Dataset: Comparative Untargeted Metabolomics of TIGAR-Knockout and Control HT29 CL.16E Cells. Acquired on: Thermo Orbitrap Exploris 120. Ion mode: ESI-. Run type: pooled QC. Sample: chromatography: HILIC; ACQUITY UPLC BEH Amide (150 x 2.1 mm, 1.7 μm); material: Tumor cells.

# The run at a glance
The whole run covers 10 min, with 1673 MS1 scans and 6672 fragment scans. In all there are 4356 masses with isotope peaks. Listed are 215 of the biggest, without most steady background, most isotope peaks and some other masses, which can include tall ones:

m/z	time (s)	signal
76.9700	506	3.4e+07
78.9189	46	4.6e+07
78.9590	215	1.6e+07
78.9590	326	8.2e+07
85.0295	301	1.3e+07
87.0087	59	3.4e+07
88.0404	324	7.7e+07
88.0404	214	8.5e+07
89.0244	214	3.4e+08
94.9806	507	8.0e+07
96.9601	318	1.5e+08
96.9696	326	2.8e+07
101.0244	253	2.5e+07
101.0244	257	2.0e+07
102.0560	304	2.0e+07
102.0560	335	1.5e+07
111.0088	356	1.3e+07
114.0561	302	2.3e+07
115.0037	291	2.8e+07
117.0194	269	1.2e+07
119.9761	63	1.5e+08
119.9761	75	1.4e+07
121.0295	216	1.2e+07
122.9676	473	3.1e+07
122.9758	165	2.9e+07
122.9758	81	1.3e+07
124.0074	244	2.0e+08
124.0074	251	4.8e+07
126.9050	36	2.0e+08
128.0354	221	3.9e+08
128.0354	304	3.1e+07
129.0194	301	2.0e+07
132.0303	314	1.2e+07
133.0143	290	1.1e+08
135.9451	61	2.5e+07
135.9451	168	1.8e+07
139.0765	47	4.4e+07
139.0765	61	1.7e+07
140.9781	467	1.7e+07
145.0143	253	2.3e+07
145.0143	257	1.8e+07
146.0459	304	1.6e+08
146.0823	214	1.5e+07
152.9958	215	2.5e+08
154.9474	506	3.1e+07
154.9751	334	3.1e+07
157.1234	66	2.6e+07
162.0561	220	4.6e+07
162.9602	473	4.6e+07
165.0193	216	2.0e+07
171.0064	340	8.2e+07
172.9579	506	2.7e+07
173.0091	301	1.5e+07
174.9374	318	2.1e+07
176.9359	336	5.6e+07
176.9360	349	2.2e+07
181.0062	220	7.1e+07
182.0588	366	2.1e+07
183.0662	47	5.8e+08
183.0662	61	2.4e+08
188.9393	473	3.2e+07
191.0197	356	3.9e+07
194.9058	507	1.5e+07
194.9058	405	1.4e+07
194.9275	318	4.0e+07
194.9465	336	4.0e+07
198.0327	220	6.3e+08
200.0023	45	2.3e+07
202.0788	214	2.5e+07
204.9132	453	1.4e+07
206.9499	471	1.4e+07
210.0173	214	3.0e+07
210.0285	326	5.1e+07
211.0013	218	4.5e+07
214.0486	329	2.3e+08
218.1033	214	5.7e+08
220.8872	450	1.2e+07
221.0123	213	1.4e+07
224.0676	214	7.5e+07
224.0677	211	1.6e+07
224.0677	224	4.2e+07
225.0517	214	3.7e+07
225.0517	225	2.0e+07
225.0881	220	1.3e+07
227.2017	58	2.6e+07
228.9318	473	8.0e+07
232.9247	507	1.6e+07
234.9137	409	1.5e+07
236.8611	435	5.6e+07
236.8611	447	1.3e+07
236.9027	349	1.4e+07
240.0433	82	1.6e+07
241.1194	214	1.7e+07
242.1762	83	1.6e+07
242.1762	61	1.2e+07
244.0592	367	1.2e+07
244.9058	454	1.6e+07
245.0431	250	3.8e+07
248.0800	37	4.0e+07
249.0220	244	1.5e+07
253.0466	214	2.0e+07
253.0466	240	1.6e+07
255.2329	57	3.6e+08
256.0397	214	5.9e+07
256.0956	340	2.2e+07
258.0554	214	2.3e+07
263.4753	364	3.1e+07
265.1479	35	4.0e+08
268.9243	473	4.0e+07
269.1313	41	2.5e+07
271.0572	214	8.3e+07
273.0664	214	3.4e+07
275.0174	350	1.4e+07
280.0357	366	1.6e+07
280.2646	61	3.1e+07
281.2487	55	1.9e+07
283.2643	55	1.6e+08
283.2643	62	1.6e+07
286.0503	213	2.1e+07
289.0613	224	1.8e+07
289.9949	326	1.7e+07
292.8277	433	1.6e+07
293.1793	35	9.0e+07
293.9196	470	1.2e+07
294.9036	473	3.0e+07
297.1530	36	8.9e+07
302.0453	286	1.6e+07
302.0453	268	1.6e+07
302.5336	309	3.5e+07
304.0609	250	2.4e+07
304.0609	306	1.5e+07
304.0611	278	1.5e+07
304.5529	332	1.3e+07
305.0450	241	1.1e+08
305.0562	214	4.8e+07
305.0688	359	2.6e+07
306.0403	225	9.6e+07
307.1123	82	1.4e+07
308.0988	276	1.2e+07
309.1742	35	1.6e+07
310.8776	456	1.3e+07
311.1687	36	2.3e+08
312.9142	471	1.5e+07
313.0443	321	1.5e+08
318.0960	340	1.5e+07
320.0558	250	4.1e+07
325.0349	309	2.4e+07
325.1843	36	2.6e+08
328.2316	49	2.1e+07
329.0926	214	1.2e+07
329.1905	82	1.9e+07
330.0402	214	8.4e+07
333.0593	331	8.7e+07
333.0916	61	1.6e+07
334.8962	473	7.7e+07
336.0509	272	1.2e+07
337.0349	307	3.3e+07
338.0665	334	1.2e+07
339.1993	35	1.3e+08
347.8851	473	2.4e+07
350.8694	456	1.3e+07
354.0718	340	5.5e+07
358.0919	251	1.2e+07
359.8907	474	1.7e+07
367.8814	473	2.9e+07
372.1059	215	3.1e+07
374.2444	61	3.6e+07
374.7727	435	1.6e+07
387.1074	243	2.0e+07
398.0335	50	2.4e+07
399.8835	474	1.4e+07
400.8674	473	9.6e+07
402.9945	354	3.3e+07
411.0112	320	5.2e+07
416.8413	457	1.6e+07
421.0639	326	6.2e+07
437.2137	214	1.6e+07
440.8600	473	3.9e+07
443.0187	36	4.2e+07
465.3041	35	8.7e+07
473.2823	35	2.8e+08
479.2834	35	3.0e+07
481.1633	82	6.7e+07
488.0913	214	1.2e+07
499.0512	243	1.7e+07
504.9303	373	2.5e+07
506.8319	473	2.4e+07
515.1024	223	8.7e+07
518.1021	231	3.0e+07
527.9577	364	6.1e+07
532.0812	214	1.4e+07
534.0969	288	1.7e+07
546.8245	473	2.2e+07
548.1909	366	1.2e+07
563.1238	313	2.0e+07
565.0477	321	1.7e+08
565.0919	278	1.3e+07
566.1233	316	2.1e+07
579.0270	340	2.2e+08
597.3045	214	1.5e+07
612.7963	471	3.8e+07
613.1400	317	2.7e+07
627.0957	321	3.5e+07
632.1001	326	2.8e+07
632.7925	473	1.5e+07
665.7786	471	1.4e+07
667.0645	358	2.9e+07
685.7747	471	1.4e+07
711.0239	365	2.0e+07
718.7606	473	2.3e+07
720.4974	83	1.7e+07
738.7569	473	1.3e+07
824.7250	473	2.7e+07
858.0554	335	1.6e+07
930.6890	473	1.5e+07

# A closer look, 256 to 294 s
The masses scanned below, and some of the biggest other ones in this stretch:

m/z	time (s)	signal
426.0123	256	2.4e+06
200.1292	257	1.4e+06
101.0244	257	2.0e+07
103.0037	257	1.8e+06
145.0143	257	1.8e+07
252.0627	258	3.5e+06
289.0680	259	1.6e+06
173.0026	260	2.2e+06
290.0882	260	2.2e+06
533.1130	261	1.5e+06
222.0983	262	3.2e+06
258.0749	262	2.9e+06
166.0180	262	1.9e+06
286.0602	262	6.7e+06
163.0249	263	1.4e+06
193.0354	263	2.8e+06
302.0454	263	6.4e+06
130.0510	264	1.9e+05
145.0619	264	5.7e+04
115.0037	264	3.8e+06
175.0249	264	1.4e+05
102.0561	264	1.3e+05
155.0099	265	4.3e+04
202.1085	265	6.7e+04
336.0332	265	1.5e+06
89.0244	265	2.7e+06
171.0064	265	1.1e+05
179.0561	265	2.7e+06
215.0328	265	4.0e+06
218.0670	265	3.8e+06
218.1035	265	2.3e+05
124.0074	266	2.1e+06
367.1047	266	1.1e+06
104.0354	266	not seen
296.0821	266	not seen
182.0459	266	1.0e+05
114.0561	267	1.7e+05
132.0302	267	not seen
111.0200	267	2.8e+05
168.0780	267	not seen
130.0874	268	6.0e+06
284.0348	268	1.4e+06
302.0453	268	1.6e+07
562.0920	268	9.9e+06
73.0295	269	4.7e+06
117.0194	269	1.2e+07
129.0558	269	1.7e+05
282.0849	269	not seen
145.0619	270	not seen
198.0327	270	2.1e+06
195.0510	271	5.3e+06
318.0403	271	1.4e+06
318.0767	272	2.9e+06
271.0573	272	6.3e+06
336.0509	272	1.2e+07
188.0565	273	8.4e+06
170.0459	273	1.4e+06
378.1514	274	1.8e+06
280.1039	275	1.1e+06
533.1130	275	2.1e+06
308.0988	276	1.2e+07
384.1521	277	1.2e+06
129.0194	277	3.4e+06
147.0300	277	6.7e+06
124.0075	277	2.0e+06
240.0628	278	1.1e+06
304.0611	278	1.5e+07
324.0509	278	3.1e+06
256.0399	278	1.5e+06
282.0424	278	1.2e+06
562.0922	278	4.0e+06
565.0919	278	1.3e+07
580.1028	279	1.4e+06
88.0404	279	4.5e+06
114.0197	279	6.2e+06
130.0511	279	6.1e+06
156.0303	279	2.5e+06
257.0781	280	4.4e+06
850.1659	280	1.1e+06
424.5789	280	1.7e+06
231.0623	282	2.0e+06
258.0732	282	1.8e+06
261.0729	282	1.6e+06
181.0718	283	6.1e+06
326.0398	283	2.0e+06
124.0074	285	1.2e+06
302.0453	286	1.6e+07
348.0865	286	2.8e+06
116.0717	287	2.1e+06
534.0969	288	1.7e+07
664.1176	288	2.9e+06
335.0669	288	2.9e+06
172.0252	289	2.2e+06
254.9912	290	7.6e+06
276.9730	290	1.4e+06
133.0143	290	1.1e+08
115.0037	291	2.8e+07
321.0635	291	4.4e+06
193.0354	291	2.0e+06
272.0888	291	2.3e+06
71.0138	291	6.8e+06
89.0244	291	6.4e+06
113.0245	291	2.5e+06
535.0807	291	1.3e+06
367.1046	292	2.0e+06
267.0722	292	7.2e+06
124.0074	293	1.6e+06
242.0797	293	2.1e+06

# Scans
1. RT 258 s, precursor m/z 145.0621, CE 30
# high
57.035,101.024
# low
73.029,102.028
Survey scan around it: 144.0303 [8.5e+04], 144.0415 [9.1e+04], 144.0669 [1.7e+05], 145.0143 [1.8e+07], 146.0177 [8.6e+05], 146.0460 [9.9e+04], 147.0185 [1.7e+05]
Composition C5H9N2O3-; not identified further. Confidence 0.95.
Peaks: 101.024 C4H5O3- loss of CH4N2; 73.029 C3H5O2- loss of C2H4N2O; 57.035 C3H5O- loss of C2H4N2O2
Possible structures for C5H10N2O3 [M-H]- (probability): 0.20 Glutamine, NC(=O)CCC(N)C(=O)O; 0.03 CC(O)C(=O)CNCN=O (in silico); 0.77 other

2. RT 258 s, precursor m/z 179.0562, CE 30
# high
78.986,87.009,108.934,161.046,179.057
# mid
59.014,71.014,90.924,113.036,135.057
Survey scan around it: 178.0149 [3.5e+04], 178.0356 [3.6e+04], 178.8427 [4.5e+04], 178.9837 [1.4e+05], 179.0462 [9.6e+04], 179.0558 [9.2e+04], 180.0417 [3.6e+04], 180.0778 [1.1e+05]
Composition C6H11O6-; not identified further. The spectrum may be mixed.

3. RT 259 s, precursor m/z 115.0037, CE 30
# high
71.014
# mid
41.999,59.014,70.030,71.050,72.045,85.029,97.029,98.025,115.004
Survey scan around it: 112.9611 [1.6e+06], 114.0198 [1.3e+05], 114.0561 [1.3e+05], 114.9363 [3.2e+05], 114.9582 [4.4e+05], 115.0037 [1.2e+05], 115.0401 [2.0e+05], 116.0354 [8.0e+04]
Composition C4H3O4-; not identified further. The spectrum may be mixed.

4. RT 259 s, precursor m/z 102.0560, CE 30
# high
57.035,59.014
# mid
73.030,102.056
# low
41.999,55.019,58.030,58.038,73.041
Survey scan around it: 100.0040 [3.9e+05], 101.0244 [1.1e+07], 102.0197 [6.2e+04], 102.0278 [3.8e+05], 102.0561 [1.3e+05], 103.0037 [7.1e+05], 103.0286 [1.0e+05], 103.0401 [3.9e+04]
C4H8NO2-; most likely C4H9NO2 as [M-H]-. No structure assigned. Confidence 0.98.
Peaks: 102.056 C4H8NO2- (precursor); 73.030 C3H5O2- loss of CH3N; 59.014 C2H3O2- loss of C2H5N; 57.035 C3H5O- loss of CH3NO
Possible structures for C4H9NO2 [M-H]- (probability): 0.23 gamma-Aminobutyric acid, NCCCC(=O)O; 0.77 other

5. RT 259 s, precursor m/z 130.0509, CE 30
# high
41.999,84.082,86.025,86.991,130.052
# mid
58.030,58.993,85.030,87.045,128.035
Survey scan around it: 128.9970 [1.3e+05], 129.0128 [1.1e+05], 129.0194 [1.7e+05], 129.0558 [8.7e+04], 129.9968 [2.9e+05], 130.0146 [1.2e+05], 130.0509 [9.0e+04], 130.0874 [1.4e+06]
Composition C5H8NO3-; not identified further. Confidence 0.99.
Peaks: 130.052 C5H8NO3- (precursor); 87.045 C4H7O2- loss of HNCO; 86.025 C3H4NO2- loss of C2H4O; 85.030 C4H5O2- loss of CH3NO; 58.030 C2H4NO- loss of C3H4O2; 41.999 CNO- loss of C4H8O2

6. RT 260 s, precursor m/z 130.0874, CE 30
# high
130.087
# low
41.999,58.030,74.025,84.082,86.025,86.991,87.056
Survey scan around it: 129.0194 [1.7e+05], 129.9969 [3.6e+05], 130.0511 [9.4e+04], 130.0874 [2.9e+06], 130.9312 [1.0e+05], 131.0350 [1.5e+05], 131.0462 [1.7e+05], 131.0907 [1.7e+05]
Composition C6H12NO2-; not identified further. Confidence 1.00.
Peaks: 130.087 C6H12NO2- (precursor); 86.025 C3H4NO2- loss of C3H8; 84.082 C5H10N- loss of CH2O2; 74.025 C2H4NO2- loss of C4H8; 58.030 C2H4NO- loss of C4H8O; 41.999 CNO- loss of C5H12O

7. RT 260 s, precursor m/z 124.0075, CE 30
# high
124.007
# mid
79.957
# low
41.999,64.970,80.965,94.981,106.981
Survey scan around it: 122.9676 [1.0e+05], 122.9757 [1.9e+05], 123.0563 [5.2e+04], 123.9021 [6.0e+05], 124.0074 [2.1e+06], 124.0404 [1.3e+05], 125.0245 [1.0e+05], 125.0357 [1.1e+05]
C2H7NO3S, seen as [M-H]-. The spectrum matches Taurine, NCCS(=O)(=O)O (MSI level 2). Compound class: Organic acids and derivatives > Organic sulfonic acids and derivatives.
Peaks: 124.007 C2H6NO3S- (precursor); 106.981 C2H3O3S- loss of NH3; 94.981 CH3O3S- loss of CH3N; 80.965 HO3S- loss of C2H5N; 64.970 HO2S- loss of C2H5NO

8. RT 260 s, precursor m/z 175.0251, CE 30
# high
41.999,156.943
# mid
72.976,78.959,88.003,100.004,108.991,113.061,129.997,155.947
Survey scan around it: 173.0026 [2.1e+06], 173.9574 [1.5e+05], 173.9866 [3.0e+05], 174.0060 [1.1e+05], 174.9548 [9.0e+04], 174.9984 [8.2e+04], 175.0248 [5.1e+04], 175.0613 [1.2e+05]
Reads as inorganic or metal-containing ion. Confidence 0.80. The spectrum may be mixed.

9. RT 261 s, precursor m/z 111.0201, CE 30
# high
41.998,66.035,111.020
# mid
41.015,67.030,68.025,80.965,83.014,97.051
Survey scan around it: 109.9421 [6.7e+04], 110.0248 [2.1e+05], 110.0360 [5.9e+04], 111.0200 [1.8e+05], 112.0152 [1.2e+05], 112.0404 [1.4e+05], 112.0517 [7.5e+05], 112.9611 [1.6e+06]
C4H3N2O2-; most likely C4H4N2O2 as [M-H]-. No structure assigned. Confidence 0.97.
Peaks: 111.020 C4H3N2O2- (precursor); 67.030 C3H3N2- loss of CO2; 41.998 CNO- loss of C3H3NO
Possible structures for C4H4N2O2 [M-H]- (probability): 0.11 Uracil, O=c1cc[nH]c(=O)[nH]1; 0.08 5-methylimidazole-2,4-dione, CC1=NC(=O)NC1=O; 0.81 other

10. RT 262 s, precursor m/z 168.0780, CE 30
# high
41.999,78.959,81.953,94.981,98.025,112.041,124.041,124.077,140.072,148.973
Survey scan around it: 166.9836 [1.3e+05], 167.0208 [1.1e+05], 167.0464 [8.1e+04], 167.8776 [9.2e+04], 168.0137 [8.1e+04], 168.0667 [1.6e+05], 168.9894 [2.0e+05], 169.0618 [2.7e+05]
C7H10N3O2-; most likely C7H11N3O2 as [M-H]-. No structure assigned.

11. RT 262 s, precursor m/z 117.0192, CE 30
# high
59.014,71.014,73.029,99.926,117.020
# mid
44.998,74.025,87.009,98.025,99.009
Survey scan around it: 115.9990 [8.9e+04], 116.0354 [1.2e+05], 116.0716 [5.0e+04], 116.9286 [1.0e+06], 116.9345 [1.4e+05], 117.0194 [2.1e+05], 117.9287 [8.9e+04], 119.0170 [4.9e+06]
Composition C4H5O4-; not identified further. Confidence 1.00.
Peaks: 117.020 C4H5O4- (precursor); 99.009 C4H3O3- loss of H2O; 87.009 C3H3O3- loss of CH2O; 73.029 C3H5O2- loss of CO2; 71.014 C3H3O2- loss of CH2O2; 59.014 C2H3O2- loss of C2H2O2; 44.998 CHO2- loss of C3H4O2

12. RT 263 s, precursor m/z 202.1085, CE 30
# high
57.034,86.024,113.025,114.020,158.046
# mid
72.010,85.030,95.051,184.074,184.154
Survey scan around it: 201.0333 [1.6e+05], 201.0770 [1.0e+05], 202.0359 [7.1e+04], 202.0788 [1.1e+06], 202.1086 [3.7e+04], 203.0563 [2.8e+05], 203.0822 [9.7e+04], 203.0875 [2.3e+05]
Composition C9H16NO4-; not identified further. Confidence 0.97.
Peaks: 184.074 C9H12O4-•; 158.046 C6H8NO4- loss of C3H8; 114.020 C4H4NO3- loss of C5H12O; 113.025 C5H5O3- loss of C4H11NO; 95.051 C6H7O-; 86.024 C3H4NO2-; 85.030 C4H5O2-; 72.010 C2H2NO2-; 57.034 C3H5O-

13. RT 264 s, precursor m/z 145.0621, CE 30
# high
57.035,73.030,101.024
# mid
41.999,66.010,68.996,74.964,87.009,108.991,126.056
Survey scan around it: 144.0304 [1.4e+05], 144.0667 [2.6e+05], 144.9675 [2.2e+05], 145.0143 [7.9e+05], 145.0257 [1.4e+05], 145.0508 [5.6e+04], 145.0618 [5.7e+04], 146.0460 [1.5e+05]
C5H9N2O3-; most likely C5H10N2O3 as [M-H]-. No structure assigned. Confidence 0.98. Likely class: Carboxylic acids and derivatives.
Peaks: 101.024 C4H5O3- loss of CH4N2; 87.009 C3H3O3- loss of C2H6N2; 73.030 C3H5O2- loss of C2H4N2O; 57.035 C3H5O- loss of C2H4N2O2; 41.999 CNO-

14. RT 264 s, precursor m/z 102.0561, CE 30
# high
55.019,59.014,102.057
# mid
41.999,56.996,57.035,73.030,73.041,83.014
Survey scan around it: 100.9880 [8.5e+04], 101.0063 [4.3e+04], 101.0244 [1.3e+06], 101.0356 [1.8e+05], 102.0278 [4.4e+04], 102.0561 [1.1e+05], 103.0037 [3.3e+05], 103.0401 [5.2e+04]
C4H8NO2-; most likely C4H9NO2 as [M-H]-. No structure assigned. Confidence 0.95.
Peaks: 102.057 C4H8NO2- (precursor); 73.030 C3H5O2- loss of CH3N; 59.014 C2H3O2- loss of C2H5N; 57.035 C3H5O- loss of CH3NO; 55.019 C3H3O- loss of CH5NO; 41.999 CNO- loss of C3H8O
Possible structures for C4H9NO2 [M-H]- (probability): 0.44 gamma-Aminobutyric acid, NCCCC(=O)O; 0.56 other

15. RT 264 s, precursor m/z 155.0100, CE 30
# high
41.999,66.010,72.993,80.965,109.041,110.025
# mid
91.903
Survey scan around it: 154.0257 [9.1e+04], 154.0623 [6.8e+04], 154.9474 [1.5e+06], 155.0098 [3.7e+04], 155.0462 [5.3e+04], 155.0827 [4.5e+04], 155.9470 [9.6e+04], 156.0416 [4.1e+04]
[M-H]- of C5H4N2O4; best candidate, uncertain: 2,4-dihydroxypyrimidine-5-carboxylic acid, O=C(O)c1c[nH]c(=O)[nH]c1=O. The spectrum may be mixed.

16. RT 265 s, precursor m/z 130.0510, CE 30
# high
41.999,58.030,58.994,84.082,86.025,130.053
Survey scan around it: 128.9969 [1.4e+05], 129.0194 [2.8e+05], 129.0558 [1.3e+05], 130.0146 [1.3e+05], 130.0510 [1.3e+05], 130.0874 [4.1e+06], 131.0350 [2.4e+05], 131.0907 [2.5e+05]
Composition C5H8NO3-; not identified further. Confidence 1.00.
Peaks: 86.025 C3H4NO2- loss of C2H4O; 58.030 C2H4NO- loss of C3H4O2; 41.999 CNO- loss of C4H8O2

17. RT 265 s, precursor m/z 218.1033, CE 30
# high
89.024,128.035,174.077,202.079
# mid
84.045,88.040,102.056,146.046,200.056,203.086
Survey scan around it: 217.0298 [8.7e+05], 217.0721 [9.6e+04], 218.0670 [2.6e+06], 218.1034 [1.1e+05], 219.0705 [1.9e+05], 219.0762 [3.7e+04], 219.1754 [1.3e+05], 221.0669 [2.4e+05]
[M-H]- of C9H17NO5; best candidate, uncertain: pantothenic acid, CC(C)(CO)C(O)C(=O)NCCC(=O)O. Confidence 0.52. The spectrum may be mixed.
Peaks: 174.077 C7H12NO4- loss of C2H4O; 146.046 C5H8NO4- loss of C4H8O; 128.035 C5H6NO3- loss of C4H10O2; 102.056 C4H8NO2-; 89.024 C3H5O3-; 88.040 C3H6NO2-; 84.045 C4H6NO-
Possible structures for C9H17NO5 [M-H]- (probability): 0.52 pantothenic acid, CC(C)(CO)C(O)C(=O)NCCC(=O)O; 0.48 other

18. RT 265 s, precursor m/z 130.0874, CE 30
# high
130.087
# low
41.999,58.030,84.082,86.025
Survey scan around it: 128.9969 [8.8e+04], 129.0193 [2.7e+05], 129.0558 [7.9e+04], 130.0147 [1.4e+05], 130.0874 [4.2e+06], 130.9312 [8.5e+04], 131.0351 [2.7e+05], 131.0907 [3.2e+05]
Composition C6H12NO2-; not identified further. Confidence 1.00.
Peaks: 130.087 C6H12NO2- (precursor); 86.025 C3H4NO2- loss of C3H8; 84.082 C5H10N- loss of CH2O2; 58.030 C2H4NO- loss of C4H8O; 41.999 CNO- loss of C5H12O

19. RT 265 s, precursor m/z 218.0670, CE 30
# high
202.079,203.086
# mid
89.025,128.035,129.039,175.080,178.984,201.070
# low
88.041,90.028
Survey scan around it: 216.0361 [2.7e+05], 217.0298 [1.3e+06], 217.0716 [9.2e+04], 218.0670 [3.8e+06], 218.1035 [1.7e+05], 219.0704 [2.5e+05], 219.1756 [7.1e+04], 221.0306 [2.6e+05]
Best ion formula, uncertain: C8H12NO6-. This ion alone may not settle the call. Some main peaks are unassigned, so the spectrum may be mixed.

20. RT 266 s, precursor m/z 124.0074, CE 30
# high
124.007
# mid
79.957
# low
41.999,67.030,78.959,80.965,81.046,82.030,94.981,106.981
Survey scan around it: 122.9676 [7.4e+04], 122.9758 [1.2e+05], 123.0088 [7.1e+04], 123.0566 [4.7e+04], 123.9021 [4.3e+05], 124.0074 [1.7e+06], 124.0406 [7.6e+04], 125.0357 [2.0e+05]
Neutral formula C2H7NO3S ([M-H]-); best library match Taurine, SMILES NCCS(=O)(=O)O. Isomers are not excluded. Compound class: Organic acids and derivatives > Organic sulfonic acids and derivatives.
Peaks: 124.007 C2H6NO3S- (precursor); 106.981 C2H3O3S- loss of NH3; 94.981 CH3O3S- loss of CH3N; 80.965 HO3S- loss of C2H5N

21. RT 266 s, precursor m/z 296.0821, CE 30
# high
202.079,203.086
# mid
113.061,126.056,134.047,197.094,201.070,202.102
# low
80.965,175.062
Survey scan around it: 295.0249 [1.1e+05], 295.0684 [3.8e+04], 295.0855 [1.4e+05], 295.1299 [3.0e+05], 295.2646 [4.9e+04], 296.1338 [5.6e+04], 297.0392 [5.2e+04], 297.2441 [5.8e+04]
Small ions: 134.047 C5H4N5-, 126.056 C6H8NO2-, 113.061 C6H9O2-. No formula scored well. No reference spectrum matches.

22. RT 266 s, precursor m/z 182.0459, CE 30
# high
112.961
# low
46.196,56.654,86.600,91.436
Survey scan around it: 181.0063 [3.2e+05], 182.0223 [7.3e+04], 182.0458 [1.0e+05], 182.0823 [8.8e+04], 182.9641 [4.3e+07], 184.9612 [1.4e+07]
Composition C8H8NO4-; not identified further. This ion alone may not settle the call. Some main peaks are unassigned, so the spectrum may be mixed. The spectrum may be mixed.

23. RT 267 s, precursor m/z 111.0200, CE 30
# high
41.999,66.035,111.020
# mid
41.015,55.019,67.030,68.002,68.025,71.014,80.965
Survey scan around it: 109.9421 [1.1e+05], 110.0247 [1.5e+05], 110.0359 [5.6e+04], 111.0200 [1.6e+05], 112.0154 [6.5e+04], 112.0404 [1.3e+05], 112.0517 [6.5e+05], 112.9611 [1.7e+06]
C4H3N2O2-; most likely C4H4N2O2 as [M-H]-. No structure assigned. Confidence 0.98.
Peaks: 111.020 C4H3N2O2- (precursor); 71.014 C3H3O2- loss of CN2; 68.002 C2N2O-•; 67.030 C3H3N2- loss of CO2; 55.019 C3H3O- loss of CN2O; 41.999 CNO- loss of C3H3NO
Possible structures for C4H4N2O2 [M-H]- (probability): 0.11 Uracil, O=c1cc[nH]c(=O)[nH]1; 0.08 5-methylimidazole-2,4-dione, CC1=NC(=O)NC1=O; 0.81 other

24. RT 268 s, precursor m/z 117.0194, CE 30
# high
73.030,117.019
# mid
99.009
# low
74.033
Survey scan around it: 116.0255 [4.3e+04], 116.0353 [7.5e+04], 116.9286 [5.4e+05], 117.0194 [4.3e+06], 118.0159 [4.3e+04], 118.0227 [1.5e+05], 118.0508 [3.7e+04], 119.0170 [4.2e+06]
Composition C4H5O4-; not identified further. Confidence 1.00.
Peaks: 117.019 C4H5O4- (precursor); 99.009 C4H3O3- loss of H2O; 73.030 C3H5O2- loss of CO2

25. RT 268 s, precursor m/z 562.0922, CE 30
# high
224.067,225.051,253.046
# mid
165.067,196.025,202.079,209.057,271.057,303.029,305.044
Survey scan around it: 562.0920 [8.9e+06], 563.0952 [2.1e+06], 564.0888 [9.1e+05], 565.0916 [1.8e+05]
No formula scored well. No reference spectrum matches.

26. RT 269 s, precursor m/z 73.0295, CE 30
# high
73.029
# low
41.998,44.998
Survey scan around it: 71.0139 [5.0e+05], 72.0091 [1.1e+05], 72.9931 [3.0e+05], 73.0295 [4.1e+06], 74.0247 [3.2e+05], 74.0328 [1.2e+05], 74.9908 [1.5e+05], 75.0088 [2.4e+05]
Appears at about the same time as scan 24, which has this ion among its fragments, so it may be a piece broken off in the ion source. Without that clue: C3H5O2-; most likely C3H6O2 as [M-H]-. No structure assigned. Confidence 0.98.
Peaks: 73.029 C3H5O2- (precursor); 44.998 CHO2- loss of C2H4
Possible structures for C3H6O2 [M-H]- (probability): 0.13 propionate, CCC(=O)O; 0.06 Hydroxyacetone, CC(=O)CO; 0.81 other

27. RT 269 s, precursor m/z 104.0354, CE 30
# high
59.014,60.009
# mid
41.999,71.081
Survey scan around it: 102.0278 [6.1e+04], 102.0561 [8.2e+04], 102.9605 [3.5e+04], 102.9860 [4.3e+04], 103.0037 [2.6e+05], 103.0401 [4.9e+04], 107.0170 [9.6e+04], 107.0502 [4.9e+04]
C3H6NO3-; most likely C3H7NO3 as [M-H]-. No structure assigned. Confidence 0.98.
Peaks: 60.009 CH2NO2- loss of C2H4O; 59.014 C2H3O2- loss of CH3NO; 41.999 CNO- loss of C2H6O2

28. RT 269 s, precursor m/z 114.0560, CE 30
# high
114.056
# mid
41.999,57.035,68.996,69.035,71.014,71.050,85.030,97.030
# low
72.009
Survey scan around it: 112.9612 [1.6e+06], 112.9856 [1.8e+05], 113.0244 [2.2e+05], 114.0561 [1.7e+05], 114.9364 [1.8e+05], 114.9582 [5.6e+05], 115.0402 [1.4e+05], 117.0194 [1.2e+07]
Composition C5H8NO2-; not identified further. Confidence 1.00.
Peaks: 114.056 C5H8NO2- (precursor); 97.030 C5H5O2- loss of NH3; 85.030 C4H5O2- loss of CH3N; 72.009 C2H2NO2- loss of C3H6; 71.050 C4H7O- loss of HNCO; 71.014 C3H3O2- loss of C2H5N; 69.035 C4H5O- loss of CH3NO; 57.035 C3H5O- loss of C2H3NO; 41.999 CNO- loss of C4H8O

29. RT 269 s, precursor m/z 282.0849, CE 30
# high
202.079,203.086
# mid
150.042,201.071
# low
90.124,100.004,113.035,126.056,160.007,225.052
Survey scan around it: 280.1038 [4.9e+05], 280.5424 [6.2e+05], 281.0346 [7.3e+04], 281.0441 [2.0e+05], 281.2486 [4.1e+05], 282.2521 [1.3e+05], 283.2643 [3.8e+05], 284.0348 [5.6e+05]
Best ion formula, uncertain: C10H12N5O5-. Some main peaks are unassigned, so the spectrum may be mixed.

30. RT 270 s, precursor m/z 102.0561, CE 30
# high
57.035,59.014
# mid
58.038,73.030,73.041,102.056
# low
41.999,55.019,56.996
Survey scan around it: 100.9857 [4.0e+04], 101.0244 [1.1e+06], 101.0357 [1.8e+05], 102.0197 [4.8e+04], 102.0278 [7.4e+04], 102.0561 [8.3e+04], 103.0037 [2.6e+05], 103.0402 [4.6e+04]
Composition C4H8NO2-; not identified further. May be an in-source fragment. Confidence 1.00.
Peaks: 102.056 C4H8NO2- (precursor); 73.030 C3H5O2- loss of CH3N; 59.014 C2H3O2- loss of C2H5N; 57.035 C3H5O- loss of CH3NO

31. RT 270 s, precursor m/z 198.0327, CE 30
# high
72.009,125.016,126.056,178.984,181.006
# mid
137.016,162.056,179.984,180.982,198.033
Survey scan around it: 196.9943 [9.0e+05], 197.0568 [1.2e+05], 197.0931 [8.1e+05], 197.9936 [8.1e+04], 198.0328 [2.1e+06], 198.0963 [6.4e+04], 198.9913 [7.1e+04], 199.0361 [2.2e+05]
C9H9ClNO2-; most likely C9H10ClNO2 as [M-H]-. No structure assigned. Confidence 0.99. Likely class: Carboxylic acids and derivatives.
Peaks: 198.033 C9H9ClNO2- (precursor); 181.006 C9H6ClO2- loss of NH3; 162.056 C9H8NO2- loss of HCl; 137.016 C8H6Cl- loss of CH3NO2; 126.056 C6H8NO2- loss of C3HCl; 125.016 C7H6Cl- loss of C2H3NO2; 72.009 C2H2NO2-
Possible structures for C9H10ClNO2 [M-H]- (probability): 0.59 2-Chloro-phenylalanine, NC(Cc1ccccc1Cl)C(=O)O; 0.04 3-chloro-phenylalanine, NC(Cc1cccc(Cl)c1)C(=O)O; 0.37 other

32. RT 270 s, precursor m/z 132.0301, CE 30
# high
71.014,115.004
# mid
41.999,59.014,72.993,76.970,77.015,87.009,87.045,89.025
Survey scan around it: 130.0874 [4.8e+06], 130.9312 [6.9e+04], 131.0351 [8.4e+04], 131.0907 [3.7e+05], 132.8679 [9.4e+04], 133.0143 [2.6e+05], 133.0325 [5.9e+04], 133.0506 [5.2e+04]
Composition C4H6NO4-; not identified further. Confidence 1.00.
Peaks: 115.004 C4H3O4- loss of NH3; 89.025 C3H5O3- loss of HNCO; 87.009 C3H3O3- loss of CH3NO; 72.993 C2HO3- loss of C2H5NO; 71.014 C3H3O2- loss of CH3NO2; 59.014 C2H3O2- loss of C2H3NO2; 41.999 CNO- loss of C3H6O3

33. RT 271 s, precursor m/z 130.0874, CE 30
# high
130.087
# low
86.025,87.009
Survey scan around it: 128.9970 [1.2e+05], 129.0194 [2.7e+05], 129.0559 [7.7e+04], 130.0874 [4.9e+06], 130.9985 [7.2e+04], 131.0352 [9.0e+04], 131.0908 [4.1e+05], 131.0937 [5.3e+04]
Best ion formula, uncertain: C6H12NO2-.

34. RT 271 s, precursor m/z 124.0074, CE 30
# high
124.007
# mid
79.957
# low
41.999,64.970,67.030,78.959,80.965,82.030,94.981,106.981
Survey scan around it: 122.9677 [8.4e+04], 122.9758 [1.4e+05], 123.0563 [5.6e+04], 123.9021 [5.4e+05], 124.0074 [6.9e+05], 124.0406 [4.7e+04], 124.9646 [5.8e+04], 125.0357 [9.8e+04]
Level 2: Taurine | C2H7NO3S | [M-H]- | O=S(=O)(O)CCN Isomers are not excluded. Class: Organic acids and derivatives > Organic sulfonic acids and derivatives.
Peaks: 124.007 C2H6NO3S- (precursor); 106.981 C2H3O3S- loss of NH3; 94.981 CH3O3S- loss of CH3N; 80.965 HO3S- loss of C2H5N; 64.970 HO2S- loss of C2H5NO

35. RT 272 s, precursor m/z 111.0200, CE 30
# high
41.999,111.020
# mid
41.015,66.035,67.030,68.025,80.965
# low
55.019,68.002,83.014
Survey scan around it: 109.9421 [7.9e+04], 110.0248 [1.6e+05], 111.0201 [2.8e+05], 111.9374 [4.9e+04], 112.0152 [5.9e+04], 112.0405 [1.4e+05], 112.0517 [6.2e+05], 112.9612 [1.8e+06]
C4H3N2O2-; most likely C4H4N2O2 as [M-H]-. No structure assigned. Confidence 0.98.
Peaks: 111.020 C4H3N2O2- (precursor); 67.030 C3H3N2- loss of CO2; 55.019 C3H3O- loss of CN2O; 41.999 CNO- loss of C3H3NO
Possible structures for C4H4N2O2 [M-H]- (probability): 0.23 Uracil, O=c1cc[nH]c(=O)[nH]1; 0.08 5-methylimidazole-2,4-dione, CC1=NC(=O)NC1=O; 0.69 other

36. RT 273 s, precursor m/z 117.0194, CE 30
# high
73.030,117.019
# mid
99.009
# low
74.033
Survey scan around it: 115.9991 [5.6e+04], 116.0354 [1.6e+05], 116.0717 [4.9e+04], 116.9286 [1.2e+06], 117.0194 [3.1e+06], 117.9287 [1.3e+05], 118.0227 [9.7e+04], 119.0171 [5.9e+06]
Composition C4H5O4-; not identified further. Confidence 1.00.
Peaks: 117.019 C4H5O4- (precursor); 99.009 C4H3O3- loss of H2O; 73.030 C3H5O2- loss of CO2

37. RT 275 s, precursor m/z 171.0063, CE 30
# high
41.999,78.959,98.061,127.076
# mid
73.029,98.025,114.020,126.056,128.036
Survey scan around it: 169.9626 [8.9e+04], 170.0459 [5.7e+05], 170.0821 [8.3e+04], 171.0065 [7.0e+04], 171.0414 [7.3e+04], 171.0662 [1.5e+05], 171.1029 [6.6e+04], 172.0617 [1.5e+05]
C3H8O6P-; most likely C3H9O6P as [M-H]-. No structure assigned. Some main peaks are unassigned, so the spectrum may be mixed. The spectrum may be mixed.

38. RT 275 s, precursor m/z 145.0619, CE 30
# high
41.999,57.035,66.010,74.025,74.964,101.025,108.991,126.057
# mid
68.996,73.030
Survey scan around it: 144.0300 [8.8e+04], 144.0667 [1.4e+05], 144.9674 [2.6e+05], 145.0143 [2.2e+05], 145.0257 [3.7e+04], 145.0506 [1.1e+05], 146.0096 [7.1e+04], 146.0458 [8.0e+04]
C5H9N2O3-; most likely C5H10N2O3 as [M-H]-. No structure assigned. Confidence 0.99. Likely class: Carboxylic acids and derivatives.
Peaks: 101.025 C4H5O3- loss of CH4N2; 74.025 C2H4NO2- loss of C3H5NO; 73.030 C3H5O2- loss of C2H4N2O; 57.035 C3H5O- loss of C2H4N2O2; 41.999 CNO-

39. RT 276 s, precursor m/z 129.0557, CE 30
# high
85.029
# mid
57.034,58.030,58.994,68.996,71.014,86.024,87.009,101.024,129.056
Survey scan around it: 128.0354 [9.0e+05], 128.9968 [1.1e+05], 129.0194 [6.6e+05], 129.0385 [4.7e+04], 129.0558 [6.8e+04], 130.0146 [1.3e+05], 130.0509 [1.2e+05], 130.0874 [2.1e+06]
Composition C6H9O3-; not identified further. Confidence 1.00.
Peaks: 129.056 C6H9O3- (precursor); 101.024 C4H5O3- loss of C2H4; 87.009 C3H3O3- loss of C3H6; 85.029 C4H5O2- loss of C2H4O; 71.014 C3H3O2- loss of C3H6O; 57.034 C3H5O- loss of C3H4O2

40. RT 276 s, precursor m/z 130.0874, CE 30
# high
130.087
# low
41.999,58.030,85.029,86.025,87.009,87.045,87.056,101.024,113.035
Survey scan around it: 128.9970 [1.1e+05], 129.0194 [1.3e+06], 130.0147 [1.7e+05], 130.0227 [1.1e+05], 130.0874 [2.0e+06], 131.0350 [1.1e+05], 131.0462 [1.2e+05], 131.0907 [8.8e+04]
Composition C6H12NO2-; not identified further. Confidence 1.00.
Peaks: 130.087 C6H12NO2- (precursor); 87.045 C4H7O2- loss of C2H5N; 86.025 C3H4NO2- loss of C3H8; 85.029 C4H5O2- loss of C2H7N; 58.030 C2H4NO- loss of C4H8O; 41.999 CNO- loss of C5H12O

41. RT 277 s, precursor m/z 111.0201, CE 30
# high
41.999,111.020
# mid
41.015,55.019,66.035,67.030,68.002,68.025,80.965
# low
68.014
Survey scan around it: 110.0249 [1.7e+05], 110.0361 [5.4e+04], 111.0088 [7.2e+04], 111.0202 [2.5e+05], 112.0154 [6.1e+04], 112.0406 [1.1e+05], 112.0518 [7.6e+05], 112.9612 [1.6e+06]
C4H3N2O2-; most likely C4H4N2O2 as [M-H]-. No structure assigned. Confidence 0.99.
Peaks: 111.020 C4H3N2O2- (precursor); 68.014 C3H2NO- loss of HNCO; 68.002 C2N2O-•; 67.030 C3H3N2- loss of CO2; 55.019 C3H3O- loss of CN2O; 41.999 CNO- loss of C3H3NO
Possible structures for C4H4N2O2 [M-H]- (probability): 0.12 Uracil, O=c1cc[nH]c(=O)[nH]1; 0.08 5-methylimidazole-2,4-dione, CC1=NC(=O)NC1=O; 0.80 other

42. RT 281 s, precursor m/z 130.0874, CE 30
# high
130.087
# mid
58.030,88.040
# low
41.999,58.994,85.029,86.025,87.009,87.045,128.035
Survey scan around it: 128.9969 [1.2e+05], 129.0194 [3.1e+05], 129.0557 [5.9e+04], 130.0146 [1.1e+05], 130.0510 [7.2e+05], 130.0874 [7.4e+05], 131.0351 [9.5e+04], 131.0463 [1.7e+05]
Composition C6H12NO2-; not identified further. Confidence 1.00.
Peaks: 130.087 C6H12NO2- (precursor); 88.040 C3H6NO2- loss of C3H6; 87.045 C4H7O2- loss of C2H5N; 86.025 C3H4NO2- loss of C3H8; 85.029 C4H5O2- loss of C2H7N; 58.030 C2H4NO- loss of C4H8O; 41.999 CNO- loss of C5H12O

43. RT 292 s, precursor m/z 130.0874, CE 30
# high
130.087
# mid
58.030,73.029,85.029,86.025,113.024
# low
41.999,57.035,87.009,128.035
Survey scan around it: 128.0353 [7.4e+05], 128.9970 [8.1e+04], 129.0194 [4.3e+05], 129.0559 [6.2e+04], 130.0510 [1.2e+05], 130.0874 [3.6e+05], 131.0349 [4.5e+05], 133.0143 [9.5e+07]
Composition C6H12NO2-; not identified further. Confidence 0.99.
Peaks: 130.087 C6H12NO2- (precursor); 86.025 C3H4NO2- loss of C3H8; 85.029 C4H5O2- loss of C2H7N; 73.029 C3H5O2- loss of C3H7N; 58.030 C2H4NO- loss of C4H8O; 57.035 C3H5O- loss of C3H7NO; 41.999 CNO- loss of C5H12O

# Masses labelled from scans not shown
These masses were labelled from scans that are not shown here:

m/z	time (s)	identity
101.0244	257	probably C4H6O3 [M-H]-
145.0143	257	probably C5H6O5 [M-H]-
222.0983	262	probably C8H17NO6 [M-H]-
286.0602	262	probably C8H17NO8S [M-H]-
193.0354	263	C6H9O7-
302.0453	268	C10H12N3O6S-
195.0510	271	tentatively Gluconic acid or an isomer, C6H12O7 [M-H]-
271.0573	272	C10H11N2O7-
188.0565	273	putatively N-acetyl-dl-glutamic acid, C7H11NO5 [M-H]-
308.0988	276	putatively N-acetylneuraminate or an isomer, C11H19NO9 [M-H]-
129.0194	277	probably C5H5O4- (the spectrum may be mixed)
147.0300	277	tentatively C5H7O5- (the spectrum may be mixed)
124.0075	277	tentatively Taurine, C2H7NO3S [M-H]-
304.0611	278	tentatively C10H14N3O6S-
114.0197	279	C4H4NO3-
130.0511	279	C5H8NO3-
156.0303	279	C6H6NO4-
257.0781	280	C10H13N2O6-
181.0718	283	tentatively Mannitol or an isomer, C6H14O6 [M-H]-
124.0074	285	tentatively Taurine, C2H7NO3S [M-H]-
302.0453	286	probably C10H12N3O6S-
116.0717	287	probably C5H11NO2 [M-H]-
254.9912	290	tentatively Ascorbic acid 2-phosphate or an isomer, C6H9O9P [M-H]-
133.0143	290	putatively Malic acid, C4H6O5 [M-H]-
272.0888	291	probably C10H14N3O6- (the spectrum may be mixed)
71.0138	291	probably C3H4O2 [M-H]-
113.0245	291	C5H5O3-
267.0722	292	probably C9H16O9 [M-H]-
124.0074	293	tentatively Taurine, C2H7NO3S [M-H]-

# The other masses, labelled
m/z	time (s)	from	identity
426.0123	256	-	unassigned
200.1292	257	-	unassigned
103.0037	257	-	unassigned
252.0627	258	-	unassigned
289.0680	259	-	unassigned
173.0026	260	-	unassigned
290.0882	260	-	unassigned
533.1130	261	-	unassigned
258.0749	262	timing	probably [M+Cl]- of the molecule that gives 222.0983 (C8H17NO6)
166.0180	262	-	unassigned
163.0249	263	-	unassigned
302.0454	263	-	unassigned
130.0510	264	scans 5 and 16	C5H8NO3-
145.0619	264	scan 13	probably C5H10N2O3 [M-H]-
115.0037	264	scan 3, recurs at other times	probably C4H3O4- (the spectrum may be mixed) (perhaps background, or a peak's tail)
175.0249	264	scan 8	probably an inorganic or metal-containing ion
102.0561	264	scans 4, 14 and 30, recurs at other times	probably C4H9NO2 [M-H]- (perhaps background, or a peak's tail)
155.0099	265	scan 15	tentatively 2,4-dihydroxypyrimidine-5-carboxylic acid, C5H4N2O4 [M-H]- (the spectrum may be mixed)
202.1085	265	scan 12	C9H16NO4-
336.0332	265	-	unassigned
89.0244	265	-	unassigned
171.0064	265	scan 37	probably C3H9O6P [M-H]- (the spectrum may be mixed)
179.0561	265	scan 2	probably C6H11O6- (the spectrum may be mixed)
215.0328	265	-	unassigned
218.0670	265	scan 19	tentatively C8H12NO6- (the spectrum may be mixed)
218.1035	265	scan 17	tentatively pantothenic acid, C9H17NO5 [M-H]- (the spectrum may be mixed)
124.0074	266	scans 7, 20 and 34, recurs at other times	putatively Taurine, C2H7NO3S [M-H]- (perhaps background, or a peak's tail)
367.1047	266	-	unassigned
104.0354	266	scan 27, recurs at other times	probably C3H7NO3 [M-H]- (not in the survey scan, so doubtful) (perhaps background, or a peak's tail)
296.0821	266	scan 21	unassigned
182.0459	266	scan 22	probably C8H8NO4- (the spectrum may be mixed)
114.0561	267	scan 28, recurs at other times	C5H8NO2- (perhaps background, or a peak's tail)
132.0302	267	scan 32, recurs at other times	C4H6NO4- (not in the survey scan, so doubtful) (perhaps background, or a peak's tail)
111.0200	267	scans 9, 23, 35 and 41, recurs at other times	probably C4H4N2O2 [M-H]- (perhaps background, or a peak's tail)
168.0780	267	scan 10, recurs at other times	probably C7H11N3O2 [M-H]- (not in the survey scan, so doubtful) (perhaps background, or a peak's tail)
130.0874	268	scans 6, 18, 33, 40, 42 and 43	C6H12NO2-
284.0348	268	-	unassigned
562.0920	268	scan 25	unassigned
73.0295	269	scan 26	probably C3H6O2 [M-H]-
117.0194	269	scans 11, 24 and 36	C4H5O4-
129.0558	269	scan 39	C6H9O3-
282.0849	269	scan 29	tentatively C10H12N5O5- (the spectrum may be mixed) (not in the survey scan, so doubtful)
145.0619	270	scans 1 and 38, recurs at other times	probably C5H10N2O3 [M-H]- (not in the survey scan, so doubtful) (perhaps background, or a peak's tail)
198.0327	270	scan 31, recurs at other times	probably C9H10ClNO2 [M-H]- (perhaps background, or a peak's tail)
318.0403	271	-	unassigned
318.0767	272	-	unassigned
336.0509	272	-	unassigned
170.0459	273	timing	probably [M-H-H2O]- of the molecule that gives 188.0565 (putatively N-acetyl-dl-glutamic acid)
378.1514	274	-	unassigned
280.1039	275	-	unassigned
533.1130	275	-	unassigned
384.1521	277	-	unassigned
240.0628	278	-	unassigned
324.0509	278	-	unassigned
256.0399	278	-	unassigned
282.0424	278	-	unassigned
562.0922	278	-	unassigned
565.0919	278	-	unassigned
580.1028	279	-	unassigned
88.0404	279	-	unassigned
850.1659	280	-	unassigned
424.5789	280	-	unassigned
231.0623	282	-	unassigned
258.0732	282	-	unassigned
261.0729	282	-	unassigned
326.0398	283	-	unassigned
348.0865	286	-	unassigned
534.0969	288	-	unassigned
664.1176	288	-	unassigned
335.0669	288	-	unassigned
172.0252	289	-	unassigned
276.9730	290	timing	probably [M+Na-2H]- of the molecule that gives 254.9912 (tentatively Ascorbic acid 2-phosphate or an isomer)
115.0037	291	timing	probably [M-H-H2O]- of the molecule that gives 133.0143 (putatively Malic acid)
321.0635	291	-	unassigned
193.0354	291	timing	probably [M+CH3COO]- of the molecule that gives 133.0143 (putatively Malic acid)
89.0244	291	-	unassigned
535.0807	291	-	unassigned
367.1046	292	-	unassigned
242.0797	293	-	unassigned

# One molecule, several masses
- At 262 s, 2 masses probably come from one molecule, C8H17NO6: 222.0983 [M-H]- and 258.0749 [M+Cl]-.
- At 273 s, 2 masses probably come from one molecule, putatively N-acetyl-dl-glutamic acid (C7H11NO5): 188.0565 [M-H]- and 170.0459 [M-H-H2O]-.
- At 290 s, 2 masses probably come from one molecule, tentatively Ascorbic acid 2-phosphate or an isomer (C6H9O9P): 254.9912 [M-H]- and 276.9730 [M+Na-2H]-.
- At 290 s, 3 masses probably come from one molecule, putatively Malic acid (C4H6O5): 133.0143 [M-H]-, 193.0354 [M+CH3COO]- and 115.0037 [M-H-H2O]-.